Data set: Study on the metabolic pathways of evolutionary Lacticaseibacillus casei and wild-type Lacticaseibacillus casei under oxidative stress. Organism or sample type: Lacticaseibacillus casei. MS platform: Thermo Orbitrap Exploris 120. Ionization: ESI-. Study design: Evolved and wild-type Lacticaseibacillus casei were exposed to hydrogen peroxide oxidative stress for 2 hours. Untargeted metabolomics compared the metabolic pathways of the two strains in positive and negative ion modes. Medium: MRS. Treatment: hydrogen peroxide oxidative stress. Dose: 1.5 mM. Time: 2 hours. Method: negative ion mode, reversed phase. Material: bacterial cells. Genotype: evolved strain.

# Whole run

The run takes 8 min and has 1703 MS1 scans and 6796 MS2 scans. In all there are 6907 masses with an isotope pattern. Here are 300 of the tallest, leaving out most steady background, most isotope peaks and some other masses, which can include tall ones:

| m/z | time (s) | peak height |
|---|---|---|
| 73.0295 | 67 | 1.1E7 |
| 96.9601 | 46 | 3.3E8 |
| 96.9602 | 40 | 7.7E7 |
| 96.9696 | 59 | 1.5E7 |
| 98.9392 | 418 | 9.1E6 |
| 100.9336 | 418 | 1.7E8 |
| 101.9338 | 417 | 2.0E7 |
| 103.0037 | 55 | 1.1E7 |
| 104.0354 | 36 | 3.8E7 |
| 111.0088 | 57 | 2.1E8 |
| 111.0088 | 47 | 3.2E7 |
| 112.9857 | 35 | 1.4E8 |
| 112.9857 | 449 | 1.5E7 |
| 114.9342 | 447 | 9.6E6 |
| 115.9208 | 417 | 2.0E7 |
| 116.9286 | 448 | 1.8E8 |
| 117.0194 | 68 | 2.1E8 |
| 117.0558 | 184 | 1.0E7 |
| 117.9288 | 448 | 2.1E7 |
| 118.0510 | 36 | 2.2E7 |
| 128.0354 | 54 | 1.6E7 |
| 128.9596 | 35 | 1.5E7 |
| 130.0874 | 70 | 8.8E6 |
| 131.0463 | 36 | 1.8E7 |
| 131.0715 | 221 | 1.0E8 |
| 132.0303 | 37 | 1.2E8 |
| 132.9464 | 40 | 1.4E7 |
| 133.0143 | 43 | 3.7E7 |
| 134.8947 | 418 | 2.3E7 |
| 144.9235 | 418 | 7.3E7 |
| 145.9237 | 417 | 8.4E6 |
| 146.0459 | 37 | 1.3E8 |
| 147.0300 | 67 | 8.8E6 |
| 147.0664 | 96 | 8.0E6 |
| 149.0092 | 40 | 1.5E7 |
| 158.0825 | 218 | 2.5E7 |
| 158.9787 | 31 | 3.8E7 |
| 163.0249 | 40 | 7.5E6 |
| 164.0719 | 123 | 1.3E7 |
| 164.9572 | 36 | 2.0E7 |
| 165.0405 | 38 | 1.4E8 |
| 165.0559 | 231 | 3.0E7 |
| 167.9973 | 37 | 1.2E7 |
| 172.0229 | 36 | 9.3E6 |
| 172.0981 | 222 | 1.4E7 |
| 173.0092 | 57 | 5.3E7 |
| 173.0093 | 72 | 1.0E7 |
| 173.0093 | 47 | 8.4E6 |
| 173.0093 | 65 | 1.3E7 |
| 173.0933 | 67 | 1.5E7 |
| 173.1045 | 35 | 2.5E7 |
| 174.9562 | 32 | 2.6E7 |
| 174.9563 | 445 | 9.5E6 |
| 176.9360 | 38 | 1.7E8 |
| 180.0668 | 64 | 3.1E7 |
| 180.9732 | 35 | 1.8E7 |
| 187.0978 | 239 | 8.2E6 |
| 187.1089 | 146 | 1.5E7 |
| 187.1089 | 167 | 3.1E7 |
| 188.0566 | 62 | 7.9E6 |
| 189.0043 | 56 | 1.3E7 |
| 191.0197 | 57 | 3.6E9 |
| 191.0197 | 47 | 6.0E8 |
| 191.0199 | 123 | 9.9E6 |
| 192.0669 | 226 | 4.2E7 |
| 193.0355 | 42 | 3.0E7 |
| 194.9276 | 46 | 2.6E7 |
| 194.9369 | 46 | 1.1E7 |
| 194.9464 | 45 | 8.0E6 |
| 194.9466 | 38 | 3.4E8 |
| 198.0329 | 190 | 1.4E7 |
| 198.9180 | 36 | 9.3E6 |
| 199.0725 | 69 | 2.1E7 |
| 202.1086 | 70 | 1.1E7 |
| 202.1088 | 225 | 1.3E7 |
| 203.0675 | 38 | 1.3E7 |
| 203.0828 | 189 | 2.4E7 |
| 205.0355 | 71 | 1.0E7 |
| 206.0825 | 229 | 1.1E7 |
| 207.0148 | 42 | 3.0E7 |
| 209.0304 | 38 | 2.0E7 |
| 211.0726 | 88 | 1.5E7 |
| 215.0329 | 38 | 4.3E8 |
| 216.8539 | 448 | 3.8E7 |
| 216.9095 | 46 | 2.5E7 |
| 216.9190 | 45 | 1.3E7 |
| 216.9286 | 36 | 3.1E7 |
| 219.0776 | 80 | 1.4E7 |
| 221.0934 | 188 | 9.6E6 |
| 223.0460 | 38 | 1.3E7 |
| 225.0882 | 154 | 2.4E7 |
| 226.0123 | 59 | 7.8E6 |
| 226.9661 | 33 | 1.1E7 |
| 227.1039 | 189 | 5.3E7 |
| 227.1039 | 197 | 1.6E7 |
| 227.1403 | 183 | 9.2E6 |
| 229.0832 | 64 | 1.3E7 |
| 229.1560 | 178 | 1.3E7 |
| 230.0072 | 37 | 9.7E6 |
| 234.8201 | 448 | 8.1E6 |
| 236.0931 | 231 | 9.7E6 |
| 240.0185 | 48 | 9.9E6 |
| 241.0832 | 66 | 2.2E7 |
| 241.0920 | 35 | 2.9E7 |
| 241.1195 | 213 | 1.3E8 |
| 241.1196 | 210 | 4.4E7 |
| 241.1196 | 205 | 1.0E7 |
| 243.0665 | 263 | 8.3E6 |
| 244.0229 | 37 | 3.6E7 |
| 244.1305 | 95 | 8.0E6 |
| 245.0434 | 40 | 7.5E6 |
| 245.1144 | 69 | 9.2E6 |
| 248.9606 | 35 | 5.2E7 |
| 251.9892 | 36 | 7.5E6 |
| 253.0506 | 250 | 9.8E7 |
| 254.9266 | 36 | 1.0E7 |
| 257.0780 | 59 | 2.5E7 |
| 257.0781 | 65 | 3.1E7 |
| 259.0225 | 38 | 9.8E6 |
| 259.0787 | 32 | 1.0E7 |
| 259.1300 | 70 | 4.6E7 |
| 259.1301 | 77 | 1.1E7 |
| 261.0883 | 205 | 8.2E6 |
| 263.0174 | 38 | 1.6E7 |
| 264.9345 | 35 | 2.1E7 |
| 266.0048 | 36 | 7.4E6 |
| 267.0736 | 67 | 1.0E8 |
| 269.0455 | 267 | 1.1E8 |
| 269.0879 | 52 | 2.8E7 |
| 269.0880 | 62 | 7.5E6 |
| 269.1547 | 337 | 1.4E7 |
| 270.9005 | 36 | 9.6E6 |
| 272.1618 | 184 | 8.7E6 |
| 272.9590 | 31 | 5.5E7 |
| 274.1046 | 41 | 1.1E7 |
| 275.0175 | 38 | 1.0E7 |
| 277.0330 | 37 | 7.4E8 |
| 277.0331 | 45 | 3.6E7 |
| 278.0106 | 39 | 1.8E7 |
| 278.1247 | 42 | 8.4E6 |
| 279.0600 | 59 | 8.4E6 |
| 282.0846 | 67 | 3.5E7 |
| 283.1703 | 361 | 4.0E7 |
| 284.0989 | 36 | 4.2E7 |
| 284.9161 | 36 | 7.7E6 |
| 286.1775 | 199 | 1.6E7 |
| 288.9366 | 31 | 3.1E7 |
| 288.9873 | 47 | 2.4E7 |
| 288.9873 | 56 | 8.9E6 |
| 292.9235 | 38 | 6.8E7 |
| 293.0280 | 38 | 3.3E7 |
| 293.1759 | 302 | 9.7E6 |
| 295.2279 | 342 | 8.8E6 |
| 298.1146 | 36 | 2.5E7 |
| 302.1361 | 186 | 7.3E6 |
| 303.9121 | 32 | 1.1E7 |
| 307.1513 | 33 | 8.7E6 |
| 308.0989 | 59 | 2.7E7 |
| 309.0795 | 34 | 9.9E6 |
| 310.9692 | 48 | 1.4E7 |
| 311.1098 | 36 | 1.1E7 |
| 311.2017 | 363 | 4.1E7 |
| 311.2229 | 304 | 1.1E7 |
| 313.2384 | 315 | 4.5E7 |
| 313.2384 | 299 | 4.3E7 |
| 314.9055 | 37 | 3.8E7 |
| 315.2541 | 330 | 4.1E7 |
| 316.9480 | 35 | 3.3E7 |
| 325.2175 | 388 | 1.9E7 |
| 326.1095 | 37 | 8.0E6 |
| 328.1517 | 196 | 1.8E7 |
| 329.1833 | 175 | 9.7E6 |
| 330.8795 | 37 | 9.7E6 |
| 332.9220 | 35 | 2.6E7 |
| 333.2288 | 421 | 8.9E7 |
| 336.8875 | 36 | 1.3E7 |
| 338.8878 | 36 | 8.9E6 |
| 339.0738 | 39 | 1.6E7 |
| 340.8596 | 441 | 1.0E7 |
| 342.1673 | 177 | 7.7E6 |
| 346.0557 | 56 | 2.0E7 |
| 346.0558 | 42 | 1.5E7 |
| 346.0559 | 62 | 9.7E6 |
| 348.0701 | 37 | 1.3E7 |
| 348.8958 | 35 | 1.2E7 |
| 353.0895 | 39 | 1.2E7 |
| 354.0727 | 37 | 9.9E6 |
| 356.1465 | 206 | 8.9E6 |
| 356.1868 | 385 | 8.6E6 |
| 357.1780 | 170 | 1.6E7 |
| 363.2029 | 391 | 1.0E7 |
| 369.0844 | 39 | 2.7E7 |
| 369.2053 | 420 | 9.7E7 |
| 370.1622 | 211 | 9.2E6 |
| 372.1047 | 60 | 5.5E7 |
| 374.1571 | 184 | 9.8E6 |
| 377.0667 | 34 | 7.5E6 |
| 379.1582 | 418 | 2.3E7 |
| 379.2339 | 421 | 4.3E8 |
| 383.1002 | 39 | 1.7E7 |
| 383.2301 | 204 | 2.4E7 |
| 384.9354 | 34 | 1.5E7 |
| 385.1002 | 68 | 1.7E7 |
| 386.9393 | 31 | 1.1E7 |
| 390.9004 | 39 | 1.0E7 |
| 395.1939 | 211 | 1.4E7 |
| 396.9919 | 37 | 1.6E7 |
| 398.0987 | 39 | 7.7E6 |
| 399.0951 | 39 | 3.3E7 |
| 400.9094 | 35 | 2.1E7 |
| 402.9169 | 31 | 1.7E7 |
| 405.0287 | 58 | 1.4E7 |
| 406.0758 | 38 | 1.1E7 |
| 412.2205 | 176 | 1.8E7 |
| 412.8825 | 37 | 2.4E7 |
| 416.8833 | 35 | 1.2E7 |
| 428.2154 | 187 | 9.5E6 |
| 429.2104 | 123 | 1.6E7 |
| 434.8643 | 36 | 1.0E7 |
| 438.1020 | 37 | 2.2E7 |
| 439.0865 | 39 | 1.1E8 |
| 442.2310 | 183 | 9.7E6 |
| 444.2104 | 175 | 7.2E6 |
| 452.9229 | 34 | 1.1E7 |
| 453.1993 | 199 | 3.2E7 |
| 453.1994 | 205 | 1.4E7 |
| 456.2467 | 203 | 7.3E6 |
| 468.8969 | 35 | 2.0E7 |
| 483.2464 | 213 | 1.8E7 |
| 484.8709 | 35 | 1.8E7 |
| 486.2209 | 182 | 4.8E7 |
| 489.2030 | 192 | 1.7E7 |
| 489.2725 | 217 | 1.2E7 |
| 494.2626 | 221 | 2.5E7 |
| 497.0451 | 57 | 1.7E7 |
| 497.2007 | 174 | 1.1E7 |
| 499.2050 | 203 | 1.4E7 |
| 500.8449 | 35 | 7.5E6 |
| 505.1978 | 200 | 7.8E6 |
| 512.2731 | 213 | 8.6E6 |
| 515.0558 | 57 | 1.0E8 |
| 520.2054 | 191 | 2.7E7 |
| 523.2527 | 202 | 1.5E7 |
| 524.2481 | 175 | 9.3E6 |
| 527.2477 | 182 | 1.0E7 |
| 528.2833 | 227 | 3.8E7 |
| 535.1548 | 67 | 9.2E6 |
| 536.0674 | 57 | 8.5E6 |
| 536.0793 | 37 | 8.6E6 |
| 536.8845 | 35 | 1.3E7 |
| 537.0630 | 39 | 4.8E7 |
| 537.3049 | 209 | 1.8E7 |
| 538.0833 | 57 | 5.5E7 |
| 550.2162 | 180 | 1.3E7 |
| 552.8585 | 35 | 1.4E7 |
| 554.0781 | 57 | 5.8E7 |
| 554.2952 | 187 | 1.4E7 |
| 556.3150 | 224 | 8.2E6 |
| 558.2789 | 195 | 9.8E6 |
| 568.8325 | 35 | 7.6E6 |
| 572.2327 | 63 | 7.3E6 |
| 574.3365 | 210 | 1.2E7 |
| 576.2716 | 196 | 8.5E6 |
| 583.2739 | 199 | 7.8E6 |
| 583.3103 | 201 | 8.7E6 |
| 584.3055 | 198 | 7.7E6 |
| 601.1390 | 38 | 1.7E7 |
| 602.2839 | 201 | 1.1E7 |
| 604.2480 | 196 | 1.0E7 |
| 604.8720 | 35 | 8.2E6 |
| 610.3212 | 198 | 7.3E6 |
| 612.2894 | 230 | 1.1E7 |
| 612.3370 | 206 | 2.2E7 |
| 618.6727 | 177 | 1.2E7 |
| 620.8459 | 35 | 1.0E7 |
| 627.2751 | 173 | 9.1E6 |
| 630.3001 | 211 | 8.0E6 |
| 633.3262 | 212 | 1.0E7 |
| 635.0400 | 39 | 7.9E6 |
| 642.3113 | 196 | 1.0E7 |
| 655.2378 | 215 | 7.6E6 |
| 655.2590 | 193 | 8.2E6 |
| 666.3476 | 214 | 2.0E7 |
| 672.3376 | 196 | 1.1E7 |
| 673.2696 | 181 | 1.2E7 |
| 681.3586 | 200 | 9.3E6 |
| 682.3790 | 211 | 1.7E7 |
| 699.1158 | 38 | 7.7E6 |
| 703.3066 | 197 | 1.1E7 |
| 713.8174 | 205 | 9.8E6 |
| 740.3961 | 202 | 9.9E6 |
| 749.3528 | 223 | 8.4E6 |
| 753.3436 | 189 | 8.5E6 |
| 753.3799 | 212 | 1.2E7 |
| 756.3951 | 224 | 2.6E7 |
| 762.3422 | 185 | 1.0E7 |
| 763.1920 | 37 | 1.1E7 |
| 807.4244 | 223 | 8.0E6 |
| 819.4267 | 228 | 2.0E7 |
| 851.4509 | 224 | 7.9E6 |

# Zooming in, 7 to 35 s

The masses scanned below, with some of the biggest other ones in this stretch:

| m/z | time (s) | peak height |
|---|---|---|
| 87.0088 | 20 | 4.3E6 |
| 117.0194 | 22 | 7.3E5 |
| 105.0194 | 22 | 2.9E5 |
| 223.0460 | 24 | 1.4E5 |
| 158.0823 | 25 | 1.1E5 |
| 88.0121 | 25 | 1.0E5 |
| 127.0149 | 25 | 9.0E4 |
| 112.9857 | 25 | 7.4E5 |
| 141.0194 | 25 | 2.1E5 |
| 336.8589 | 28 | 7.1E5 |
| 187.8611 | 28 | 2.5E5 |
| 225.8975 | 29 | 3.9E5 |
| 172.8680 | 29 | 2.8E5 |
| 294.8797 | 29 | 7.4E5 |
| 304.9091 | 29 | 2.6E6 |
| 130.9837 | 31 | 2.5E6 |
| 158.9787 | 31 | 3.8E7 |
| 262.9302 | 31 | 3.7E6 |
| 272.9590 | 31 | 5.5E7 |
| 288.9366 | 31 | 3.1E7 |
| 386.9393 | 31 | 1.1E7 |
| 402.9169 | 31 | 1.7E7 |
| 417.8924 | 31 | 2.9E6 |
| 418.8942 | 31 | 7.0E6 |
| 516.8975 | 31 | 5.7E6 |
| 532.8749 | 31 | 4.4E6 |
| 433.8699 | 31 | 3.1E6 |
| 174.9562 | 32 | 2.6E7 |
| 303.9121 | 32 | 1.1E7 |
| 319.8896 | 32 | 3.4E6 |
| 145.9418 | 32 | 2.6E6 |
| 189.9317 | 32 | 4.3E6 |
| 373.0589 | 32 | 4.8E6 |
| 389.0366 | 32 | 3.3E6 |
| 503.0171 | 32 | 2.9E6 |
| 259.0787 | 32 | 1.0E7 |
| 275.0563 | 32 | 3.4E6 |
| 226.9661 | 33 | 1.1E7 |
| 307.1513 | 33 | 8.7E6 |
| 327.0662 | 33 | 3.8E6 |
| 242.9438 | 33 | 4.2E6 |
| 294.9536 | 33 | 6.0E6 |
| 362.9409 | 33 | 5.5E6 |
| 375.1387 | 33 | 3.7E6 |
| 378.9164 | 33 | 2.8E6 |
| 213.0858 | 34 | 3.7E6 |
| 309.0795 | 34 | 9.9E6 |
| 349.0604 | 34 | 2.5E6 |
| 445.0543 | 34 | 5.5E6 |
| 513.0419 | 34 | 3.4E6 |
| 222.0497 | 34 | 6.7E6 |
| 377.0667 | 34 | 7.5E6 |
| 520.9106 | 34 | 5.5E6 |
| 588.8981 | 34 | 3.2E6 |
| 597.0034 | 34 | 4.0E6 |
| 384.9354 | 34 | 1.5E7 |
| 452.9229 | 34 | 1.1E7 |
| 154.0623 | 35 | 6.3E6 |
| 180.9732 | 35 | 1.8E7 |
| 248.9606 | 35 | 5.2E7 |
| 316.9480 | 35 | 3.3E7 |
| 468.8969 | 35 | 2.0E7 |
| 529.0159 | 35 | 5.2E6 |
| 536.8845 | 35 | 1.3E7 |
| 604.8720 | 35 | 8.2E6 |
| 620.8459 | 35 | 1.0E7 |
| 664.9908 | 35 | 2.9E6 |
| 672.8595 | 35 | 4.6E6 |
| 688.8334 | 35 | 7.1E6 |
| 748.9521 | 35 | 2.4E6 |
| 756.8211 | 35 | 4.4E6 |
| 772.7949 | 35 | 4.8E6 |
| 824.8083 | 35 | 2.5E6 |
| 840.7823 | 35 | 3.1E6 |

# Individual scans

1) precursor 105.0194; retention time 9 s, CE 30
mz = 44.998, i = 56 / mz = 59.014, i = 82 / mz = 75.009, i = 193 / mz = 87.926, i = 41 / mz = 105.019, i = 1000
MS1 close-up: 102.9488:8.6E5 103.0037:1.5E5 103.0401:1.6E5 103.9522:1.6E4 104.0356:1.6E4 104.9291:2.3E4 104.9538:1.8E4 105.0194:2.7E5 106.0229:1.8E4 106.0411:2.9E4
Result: Ion formula C3H5O4-; adduct and structure open. Class: Organooxygen compounds.
Assigned peaks: 44.998 = CHO2- loss of C2H4O2; 59.014 = C2H3O2- loss of CH2O2; 75.009 = C2H3O3- loss of CH2O; 105.019 = C3H5O4- (precursor)

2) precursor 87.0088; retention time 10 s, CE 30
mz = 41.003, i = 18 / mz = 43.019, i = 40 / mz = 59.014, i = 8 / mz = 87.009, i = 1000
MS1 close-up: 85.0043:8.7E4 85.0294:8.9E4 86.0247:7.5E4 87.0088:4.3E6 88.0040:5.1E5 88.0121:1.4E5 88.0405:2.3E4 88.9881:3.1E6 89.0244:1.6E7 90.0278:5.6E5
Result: Ion formula C3H3O3-; adduct and structure open.
Assigned peaks: 41.003 = C2HO- loss of CH2O2; 43.019 = C2H3O- loss of CO2; 59.014 = C2H3O2- loss of CO; 87.009 = C3H3O3- (precursor)

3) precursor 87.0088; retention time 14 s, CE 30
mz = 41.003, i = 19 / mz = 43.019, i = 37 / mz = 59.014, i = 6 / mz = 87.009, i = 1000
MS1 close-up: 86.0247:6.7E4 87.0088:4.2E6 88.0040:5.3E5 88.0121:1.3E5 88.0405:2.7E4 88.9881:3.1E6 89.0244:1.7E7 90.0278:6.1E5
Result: Ion formula C3H3O3-; adduct and structure open.
Assigned peaks: 41.003 = C2HO- loss of CH2O2; 43.019 = C2H3O- loss of CO2; 59.014 = C2H3O2- loss of CO; 87.009 = C3H3O3- (precursor)

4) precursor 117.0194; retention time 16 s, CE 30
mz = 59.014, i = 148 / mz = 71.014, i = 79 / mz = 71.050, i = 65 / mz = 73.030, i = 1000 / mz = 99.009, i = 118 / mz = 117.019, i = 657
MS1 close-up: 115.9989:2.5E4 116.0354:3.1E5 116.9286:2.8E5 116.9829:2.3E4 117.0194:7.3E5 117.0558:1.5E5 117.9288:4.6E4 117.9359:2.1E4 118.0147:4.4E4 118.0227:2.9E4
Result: Ion formula C4H5O4-; adduct and structure open.
Assigned peaks: 59.014 = C2H3O2- loss of C2H2O2; 71.014 = C3H3O2- loss of CH2O2; 73.030 = C3H5O2- loss of CO2; 99.009 = C4H3O3- loss of H2O; 117.019 = C4H5O4- (precursor)

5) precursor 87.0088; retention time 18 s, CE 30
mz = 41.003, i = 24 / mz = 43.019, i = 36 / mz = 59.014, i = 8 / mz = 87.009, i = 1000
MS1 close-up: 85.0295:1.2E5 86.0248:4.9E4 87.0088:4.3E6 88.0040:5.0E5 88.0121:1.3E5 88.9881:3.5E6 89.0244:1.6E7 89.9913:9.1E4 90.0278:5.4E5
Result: Ion formula C3H3O3-; adduct and structure open.
Assigned peaks: 41.003 = C2HO- loss of CH2O2; 43.019 = C2H3O- loss of CO2; 59.014 = C2H3O2- loss of CO; 87.009 = C3H3O3- (precursor)

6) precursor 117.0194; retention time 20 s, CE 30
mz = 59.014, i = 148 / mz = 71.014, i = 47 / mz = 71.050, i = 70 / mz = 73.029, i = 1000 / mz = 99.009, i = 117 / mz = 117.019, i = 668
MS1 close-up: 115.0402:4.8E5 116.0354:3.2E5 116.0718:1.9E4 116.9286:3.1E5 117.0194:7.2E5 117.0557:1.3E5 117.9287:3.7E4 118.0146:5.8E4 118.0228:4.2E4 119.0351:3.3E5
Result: Ion formula C4H5O4-; adduct and structure open.
Assigned peaks: 59.014 = C2H3O2- loss of C2H2O2; 71.014 = C3H3O2- loss of CH2O2; 73.029 = C3H5O2- loss of CO2; 99.009 = C4H3O3- loss of H2O; 117.019 = C4H5O4- (precursor)

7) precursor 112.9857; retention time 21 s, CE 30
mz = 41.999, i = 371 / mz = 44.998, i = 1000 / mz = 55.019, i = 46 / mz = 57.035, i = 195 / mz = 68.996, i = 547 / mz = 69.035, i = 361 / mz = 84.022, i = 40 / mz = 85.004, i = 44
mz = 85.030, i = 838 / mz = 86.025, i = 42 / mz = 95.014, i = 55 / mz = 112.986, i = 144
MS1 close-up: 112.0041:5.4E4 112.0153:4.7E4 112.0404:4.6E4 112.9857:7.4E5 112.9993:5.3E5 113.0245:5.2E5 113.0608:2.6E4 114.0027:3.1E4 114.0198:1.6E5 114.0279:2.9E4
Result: Ion formula C2F3O2-; adduct and structure open. Some main peaks are unassigned, so the spectrum may be mixed. The spectrum may be mixed.

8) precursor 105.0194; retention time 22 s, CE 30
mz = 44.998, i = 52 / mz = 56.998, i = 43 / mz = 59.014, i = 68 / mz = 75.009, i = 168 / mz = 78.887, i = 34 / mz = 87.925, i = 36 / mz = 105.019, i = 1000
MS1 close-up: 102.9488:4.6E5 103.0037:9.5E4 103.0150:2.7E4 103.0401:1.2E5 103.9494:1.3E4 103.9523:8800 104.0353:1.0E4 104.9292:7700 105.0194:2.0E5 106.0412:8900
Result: Ion formula C3H5O4-; adduct and structure open. Class: Organooxygen compounds.
Assigned peaks: 44.998 = CHO2- loss of C2H4O2; 56.998 = C2HO2- loss of CH4O2; 59.014 = C2H3O2- loss of CH2O2; 75.009 = C2H3O3- loss of CH2O; 105.019 = C3H5O4- (precursor)

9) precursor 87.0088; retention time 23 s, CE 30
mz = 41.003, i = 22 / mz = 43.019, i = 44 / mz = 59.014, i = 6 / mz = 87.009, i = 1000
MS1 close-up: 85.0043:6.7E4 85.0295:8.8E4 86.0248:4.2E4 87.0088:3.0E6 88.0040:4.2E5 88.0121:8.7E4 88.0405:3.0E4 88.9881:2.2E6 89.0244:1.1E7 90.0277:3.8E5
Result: Ion formula C3H3O3-; adduct and structure open.
Assigned peaks: 41.003 = C2HO- loss of CH2O2; 43.019 = C2H3O- loss of CO2; 59.014 = C2H3O2- loss of CO; 87.009 = C3H3O3- (precursor)

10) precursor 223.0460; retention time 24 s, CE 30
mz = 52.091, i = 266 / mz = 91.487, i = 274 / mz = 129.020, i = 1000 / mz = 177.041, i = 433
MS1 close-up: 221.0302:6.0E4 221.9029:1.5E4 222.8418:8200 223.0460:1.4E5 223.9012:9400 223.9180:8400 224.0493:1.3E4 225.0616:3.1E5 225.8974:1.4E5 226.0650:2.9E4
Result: Ion formula C7H11O8-; adduct and structure open. Class: Organooxygen compounds. A better scan would help confirm this.
Assigned peaks: 129.020 = C5H5O4- loss of C2H6O4; 177.041 = C6H9O6- loss of CH2O2

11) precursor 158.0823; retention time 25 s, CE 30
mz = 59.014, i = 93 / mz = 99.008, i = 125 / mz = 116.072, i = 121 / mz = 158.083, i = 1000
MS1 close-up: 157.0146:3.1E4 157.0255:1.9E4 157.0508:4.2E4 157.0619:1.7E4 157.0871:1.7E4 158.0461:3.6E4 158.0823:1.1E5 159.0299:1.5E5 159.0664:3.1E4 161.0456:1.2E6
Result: C7H12NO3-; most likely C7H13NO3 as [M-H]-. No structure assigned. Class: Carboxylic acids and derivatives.
Assigned peaks: 59.014 = C2H3O2- loss of C5H9NO; 99.008 = C4H3O3- loss of C3H9N; 116.072 = C5H10NO2- loss of C2H2O; 158.083 = C7H12NO3- (precursor)

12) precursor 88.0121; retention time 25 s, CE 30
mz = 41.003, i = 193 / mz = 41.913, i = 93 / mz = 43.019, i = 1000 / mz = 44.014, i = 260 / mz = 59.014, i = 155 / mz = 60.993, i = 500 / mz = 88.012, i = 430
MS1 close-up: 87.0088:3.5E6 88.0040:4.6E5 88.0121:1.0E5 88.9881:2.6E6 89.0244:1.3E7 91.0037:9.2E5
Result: C3H3O3-; most likely C3H4O3 as [M-H]-. No structure assigned. The selected precursor is its M+1 isotope peak. The spectrum may be mixed.

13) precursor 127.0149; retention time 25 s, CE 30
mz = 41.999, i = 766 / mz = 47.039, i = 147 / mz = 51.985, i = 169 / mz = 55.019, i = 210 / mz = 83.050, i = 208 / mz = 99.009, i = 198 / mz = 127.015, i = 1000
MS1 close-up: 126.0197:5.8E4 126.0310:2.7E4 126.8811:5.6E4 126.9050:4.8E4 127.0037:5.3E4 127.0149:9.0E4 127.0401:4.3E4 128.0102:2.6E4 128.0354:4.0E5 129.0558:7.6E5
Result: Ion formula C4H3N2O3-; adduct and structure open.
Assigned peaks: 41.999 = CNO- loss of C3H3NO2; 55.019 = C3H3O- loss of CN2O2; 127.015 = C4H3N2O3- (precursor)
Chance of each structure for C4H4N2O3 [M-H]-: 2-(oxadiazol-4-yl)acetic acid, O=C(O)Cc1conn1 0.14; methyl oxadiazole-5-carboxylate, COC(=O)c1cnno1 0.05; something else 0.81

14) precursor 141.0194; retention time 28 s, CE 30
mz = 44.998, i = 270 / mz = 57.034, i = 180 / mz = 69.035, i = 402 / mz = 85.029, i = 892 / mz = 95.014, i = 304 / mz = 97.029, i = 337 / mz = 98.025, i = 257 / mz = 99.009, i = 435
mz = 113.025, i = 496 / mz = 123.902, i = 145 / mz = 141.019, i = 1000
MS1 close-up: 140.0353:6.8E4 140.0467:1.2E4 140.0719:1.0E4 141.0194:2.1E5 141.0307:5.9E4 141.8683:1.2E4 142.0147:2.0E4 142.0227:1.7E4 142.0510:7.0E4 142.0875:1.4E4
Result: Ion formula C6H5O4-; adduct and structure open.
Assigned peaks: 44.998 = CHO2- loss of C5H4O2; 57.034 = C3H5O- loss of C3O3; 69.035 = C4H5O- loss of C2O3; 85.029 = C4H5O2- loss of C2O2; 95.014 = C5H3O2- loss of CH2O2; 97.029 = C5H5O2- loss of CO2; 99.009 = C4H3O3- loss of C2H2O; 113.025 = C5H5O3- loss of CO; 141.019 = C6H5O4- (precursor)

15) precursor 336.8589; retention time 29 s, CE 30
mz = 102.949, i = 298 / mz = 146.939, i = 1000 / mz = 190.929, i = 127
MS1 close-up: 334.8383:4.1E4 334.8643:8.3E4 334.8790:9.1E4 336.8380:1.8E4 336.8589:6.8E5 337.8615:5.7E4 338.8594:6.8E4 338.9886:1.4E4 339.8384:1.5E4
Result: Reads as inorganic or metal-containing ion.

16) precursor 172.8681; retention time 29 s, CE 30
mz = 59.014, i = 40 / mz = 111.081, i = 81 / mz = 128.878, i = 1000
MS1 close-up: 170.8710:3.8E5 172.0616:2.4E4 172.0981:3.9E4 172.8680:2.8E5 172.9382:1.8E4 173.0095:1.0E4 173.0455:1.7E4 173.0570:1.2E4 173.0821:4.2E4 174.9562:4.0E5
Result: Reads as inorganic or metal-containing ion.

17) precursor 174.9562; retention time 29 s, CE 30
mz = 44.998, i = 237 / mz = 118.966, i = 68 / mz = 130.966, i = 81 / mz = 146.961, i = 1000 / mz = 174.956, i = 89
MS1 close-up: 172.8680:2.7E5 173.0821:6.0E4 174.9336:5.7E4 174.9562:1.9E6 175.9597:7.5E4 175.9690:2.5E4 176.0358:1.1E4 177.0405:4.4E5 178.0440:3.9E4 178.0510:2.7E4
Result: Reads as inorganic or metal-containing ion.

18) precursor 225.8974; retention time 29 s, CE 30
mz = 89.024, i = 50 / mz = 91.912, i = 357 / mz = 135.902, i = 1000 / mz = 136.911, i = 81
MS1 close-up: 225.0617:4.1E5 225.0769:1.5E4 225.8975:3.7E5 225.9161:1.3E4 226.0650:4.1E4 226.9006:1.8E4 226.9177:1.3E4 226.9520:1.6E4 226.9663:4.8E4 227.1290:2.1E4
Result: Reads as inorganic or metal-containing ion.

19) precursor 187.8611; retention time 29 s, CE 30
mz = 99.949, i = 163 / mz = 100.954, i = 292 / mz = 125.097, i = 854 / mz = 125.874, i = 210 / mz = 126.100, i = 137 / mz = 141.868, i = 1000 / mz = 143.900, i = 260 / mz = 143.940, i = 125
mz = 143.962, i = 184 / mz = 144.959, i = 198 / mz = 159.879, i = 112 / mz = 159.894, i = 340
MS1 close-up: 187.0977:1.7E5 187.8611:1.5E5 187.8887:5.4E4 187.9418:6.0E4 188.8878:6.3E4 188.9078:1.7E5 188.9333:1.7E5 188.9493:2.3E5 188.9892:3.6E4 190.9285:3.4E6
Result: Reads as inorganic or metal-containing ion. The spectrum may be mixed.

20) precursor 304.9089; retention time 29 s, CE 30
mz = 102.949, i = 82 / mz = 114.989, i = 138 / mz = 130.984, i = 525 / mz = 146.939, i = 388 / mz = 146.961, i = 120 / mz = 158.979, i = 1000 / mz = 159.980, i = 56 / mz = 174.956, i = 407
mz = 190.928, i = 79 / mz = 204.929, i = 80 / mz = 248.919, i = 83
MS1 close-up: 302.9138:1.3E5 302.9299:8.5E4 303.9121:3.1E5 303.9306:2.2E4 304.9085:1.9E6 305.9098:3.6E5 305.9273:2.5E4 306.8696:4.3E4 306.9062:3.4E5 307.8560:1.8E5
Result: Reads as inorganic or metal-containing ion.

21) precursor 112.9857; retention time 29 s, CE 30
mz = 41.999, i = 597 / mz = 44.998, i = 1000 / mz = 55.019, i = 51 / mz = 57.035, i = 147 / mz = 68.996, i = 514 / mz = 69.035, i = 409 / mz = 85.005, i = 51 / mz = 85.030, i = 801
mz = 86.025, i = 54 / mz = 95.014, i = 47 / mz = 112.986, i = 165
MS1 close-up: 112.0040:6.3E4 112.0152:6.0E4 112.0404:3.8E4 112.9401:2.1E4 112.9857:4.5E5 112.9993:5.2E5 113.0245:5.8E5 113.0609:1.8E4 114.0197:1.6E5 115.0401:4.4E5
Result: Ion formula C2F3O2-; adduct and structure open. Some main peaks are unassigned, so the spectrum may be mixed. The spectrum may be mixed.

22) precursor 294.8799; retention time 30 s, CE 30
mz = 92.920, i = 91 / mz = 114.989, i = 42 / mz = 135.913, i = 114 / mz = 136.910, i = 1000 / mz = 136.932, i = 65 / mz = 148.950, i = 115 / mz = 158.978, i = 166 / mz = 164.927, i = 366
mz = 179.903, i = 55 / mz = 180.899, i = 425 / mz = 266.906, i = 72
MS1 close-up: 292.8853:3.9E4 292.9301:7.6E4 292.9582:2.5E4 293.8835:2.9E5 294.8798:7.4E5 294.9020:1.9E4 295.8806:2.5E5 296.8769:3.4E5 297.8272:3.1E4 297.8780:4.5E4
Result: Reads as inorganic or metal-containing ion.

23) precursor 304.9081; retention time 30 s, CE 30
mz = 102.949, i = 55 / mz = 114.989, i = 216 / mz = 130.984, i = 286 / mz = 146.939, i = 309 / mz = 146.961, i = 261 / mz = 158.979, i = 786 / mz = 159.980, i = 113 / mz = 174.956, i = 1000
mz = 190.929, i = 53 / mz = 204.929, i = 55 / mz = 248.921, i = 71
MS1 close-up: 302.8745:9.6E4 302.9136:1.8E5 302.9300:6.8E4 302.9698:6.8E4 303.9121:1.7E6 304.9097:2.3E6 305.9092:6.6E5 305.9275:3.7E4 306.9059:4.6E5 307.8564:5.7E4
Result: Reads as inorganic or metal-containing ion.

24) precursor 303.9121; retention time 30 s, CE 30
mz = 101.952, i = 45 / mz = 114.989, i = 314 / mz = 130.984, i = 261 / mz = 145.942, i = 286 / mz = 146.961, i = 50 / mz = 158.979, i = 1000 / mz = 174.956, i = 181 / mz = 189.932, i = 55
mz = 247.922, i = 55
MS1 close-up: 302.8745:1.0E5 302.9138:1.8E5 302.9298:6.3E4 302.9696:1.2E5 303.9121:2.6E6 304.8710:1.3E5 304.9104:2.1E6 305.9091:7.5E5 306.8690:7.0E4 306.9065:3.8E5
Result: Reads as inorganic or metal-containing ion.

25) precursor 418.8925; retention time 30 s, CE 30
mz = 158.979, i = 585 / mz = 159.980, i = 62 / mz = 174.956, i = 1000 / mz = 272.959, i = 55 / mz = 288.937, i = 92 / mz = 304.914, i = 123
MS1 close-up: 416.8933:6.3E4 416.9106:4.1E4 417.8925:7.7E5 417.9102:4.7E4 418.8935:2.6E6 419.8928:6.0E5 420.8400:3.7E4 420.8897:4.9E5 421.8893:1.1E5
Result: Reads as inorganic or metal-containing ion.

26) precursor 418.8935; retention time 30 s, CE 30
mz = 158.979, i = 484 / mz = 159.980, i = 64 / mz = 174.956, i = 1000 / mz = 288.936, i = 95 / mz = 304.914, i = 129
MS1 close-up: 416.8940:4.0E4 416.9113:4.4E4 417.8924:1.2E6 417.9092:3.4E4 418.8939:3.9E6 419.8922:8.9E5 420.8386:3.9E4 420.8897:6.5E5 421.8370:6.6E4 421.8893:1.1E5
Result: Reads as inorganic or metal-containing ion.

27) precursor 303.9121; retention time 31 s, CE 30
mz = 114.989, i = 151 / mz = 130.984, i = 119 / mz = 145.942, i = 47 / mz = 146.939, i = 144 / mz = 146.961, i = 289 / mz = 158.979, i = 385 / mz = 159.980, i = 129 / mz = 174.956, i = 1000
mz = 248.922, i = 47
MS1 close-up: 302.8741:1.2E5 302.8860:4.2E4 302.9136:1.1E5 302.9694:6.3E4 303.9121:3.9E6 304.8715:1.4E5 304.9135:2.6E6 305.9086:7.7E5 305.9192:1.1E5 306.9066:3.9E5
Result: Reads as inorganic or metal-containing ion.

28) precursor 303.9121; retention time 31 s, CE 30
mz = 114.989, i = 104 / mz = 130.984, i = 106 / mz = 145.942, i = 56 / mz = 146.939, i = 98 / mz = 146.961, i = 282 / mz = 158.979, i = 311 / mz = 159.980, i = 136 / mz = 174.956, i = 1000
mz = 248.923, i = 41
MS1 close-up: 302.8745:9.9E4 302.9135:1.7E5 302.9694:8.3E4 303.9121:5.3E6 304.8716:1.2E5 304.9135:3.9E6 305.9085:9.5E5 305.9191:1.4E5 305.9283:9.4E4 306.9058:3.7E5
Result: Reads as inorganic or metal-containing ion.

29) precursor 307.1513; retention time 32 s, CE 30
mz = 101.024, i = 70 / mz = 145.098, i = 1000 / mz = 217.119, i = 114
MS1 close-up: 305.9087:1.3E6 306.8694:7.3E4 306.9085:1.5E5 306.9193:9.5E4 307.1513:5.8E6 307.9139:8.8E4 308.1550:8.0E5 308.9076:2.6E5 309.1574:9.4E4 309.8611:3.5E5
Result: Likely fructosyl-lysine, NC(CCCCNCC(=O)C(O)C(O)C(O)CO)C(=O)O (C12H24N2O7, [M-H]-). Class: Carboxylic acids and derivatives.
Assigned peaks: 101.024 = C4H5O3-; 145.098 = C6H13N2O2- (*NCCCCC(N)C(=O)O); 217.119 = C9H17N2O4- (*C(O)C(=O)CNCCCCC(N)C(=O)O)
Chance of each structure for C12H24N2O7 [M-H]-: fructosyl-lysine, NC(CCCCNCC(=O)C(O)C(O)C(O)CO)C(=O)O 0.85; something else 0.15

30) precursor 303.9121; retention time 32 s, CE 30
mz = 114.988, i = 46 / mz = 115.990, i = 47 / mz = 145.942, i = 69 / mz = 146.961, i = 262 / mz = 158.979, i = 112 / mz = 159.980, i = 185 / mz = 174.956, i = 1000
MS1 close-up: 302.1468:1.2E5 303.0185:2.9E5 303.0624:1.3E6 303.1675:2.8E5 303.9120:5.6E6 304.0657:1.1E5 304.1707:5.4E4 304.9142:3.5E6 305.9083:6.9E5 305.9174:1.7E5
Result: Reads as inorganic or metal-containing ion.

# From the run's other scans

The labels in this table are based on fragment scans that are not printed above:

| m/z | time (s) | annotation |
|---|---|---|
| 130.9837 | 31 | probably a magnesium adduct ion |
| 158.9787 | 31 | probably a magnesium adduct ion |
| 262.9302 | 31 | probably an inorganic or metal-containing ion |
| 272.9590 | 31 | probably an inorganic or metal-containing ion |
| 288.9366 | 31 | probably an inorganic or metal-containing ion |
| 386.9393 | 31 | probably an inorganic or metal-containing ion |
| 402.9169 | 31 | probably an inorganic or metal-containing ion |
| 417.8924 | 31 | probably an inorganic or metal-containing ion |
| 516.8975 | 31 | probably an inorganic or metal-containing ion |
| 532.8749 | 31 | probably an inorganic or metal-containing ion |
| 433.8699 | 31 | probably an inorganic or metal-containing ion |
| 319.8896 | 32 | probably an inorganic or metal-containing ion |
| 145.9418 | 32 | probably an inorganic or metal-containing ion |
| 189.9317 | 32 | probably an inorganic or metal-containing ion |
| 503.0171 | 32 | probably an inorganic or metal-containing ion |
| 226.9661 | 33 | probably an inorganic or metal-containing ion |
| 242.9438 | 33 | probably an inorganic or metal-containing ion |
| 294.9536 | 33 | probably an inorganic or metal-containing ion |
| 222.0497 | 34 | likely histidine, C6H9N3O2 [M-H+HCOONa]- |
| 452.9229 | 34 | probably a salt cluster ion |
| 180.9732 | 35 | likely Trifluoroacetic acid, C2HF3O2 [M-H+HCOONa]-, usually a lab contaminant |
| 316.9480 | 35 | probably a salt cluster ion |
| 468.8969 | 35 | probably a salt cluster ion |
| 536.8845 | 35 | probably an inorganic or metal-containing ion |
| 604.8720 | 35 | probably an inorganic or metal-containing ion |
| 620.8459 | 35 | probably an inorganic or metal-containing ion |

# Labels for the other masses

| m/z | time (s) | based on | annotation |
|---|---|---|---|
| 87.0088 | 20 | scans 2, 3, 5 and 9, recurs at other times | C3H3O3- (perhaps background, or a peak's tail) |
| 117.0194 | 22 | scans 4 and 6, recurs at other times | C4H5O4- (perhaps background, or a peak's tail) |
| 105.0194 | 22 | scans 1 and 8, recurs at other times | C3H5O4- (perhaps background, or a peak's tail) |
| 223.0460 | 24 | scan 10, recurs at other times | probably C7H11O8- (perhaps background, or a peak's tail) |
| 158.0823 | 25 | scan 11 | probably C7H13NO3 [M-H]- |
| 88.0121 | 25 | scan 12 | perhaps an isotope peak of C3H3O3- |
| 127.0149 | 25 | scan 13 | C4H3N2O3- |
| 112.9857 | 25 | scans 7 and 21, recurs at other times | probably C2F3O2- (the spectrum may be mixed) (perhaps background, or a peak's tail) |
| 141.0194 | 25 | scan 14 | C6H5O4- |
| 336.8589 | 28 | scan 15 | probably an inorganic or metal-containing ion |
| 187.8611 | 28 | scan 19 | probably an inorganic or metal-containing ion |
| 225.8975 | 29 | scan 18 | probably an inorganic or metal-containing ion |
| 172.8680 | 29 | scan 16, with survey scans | probably an isotope peak of 170.8710 |
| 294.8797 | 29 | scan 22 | probably an inorganic or metal-containing ion |
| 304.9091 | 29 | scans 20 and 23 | probably an inorganic or metal-containing ion |
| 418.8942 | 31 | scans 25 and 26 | probably an inorganic or metal-containing ion |
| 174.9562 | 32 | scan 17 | probably an inorganic or metal-containing ion |
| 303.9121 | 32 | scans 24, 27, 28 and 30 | probably an inorganic or metal-containing ion |
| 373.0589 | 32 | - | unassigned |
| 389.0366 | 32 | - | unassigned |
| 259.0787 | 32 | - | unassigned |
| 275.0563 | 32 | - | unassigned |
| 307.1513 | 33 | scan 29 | likely fructosyl-lysine, C12H24N2O7 [M-H]- |
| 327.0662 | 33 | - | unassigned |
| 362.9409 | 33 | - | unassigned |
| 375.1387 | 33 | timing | probably [M-H+HCOONa]- of the molecule that gives 307.1513 (likely fructosyl-lysine) |
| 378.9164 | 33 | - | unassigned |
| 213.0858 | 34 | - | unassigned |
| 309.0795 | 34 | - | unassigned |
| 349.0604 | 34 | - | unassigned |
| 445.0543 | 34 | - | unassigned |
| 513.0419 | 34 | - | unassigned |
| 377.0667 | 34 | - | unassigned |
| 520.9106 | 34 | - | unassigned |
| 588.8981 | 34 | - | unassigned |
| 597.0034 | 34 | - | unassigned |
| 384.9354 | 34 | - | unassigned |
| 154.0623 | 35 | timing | probably [M-H]- of the molecule that gives 222.0497 (likely histidine) |
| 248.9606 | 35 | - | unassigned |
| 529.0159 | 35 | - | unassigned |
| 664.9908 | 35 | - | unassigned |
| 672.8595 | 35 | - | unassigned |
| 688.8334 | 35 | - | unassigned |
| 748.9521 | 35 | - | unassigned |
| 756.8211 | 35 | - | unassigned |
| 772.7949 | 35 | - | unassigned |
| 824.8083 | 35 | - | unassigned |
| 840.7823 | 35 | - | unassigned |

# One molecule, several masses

- At 33 s, 2 masses probably come from one molecule, likely fructosyl-lysine (C12H24N2O7): 307.1513 [M-H]- and 375.1387 [M-H+HCOONa]-.
- At 34 s, 2 masses probably come from one molecule, likely histidine (C6H9N3O2): 222.0497 [M-H+HCOONa]- and 154.0623 [M-H]-.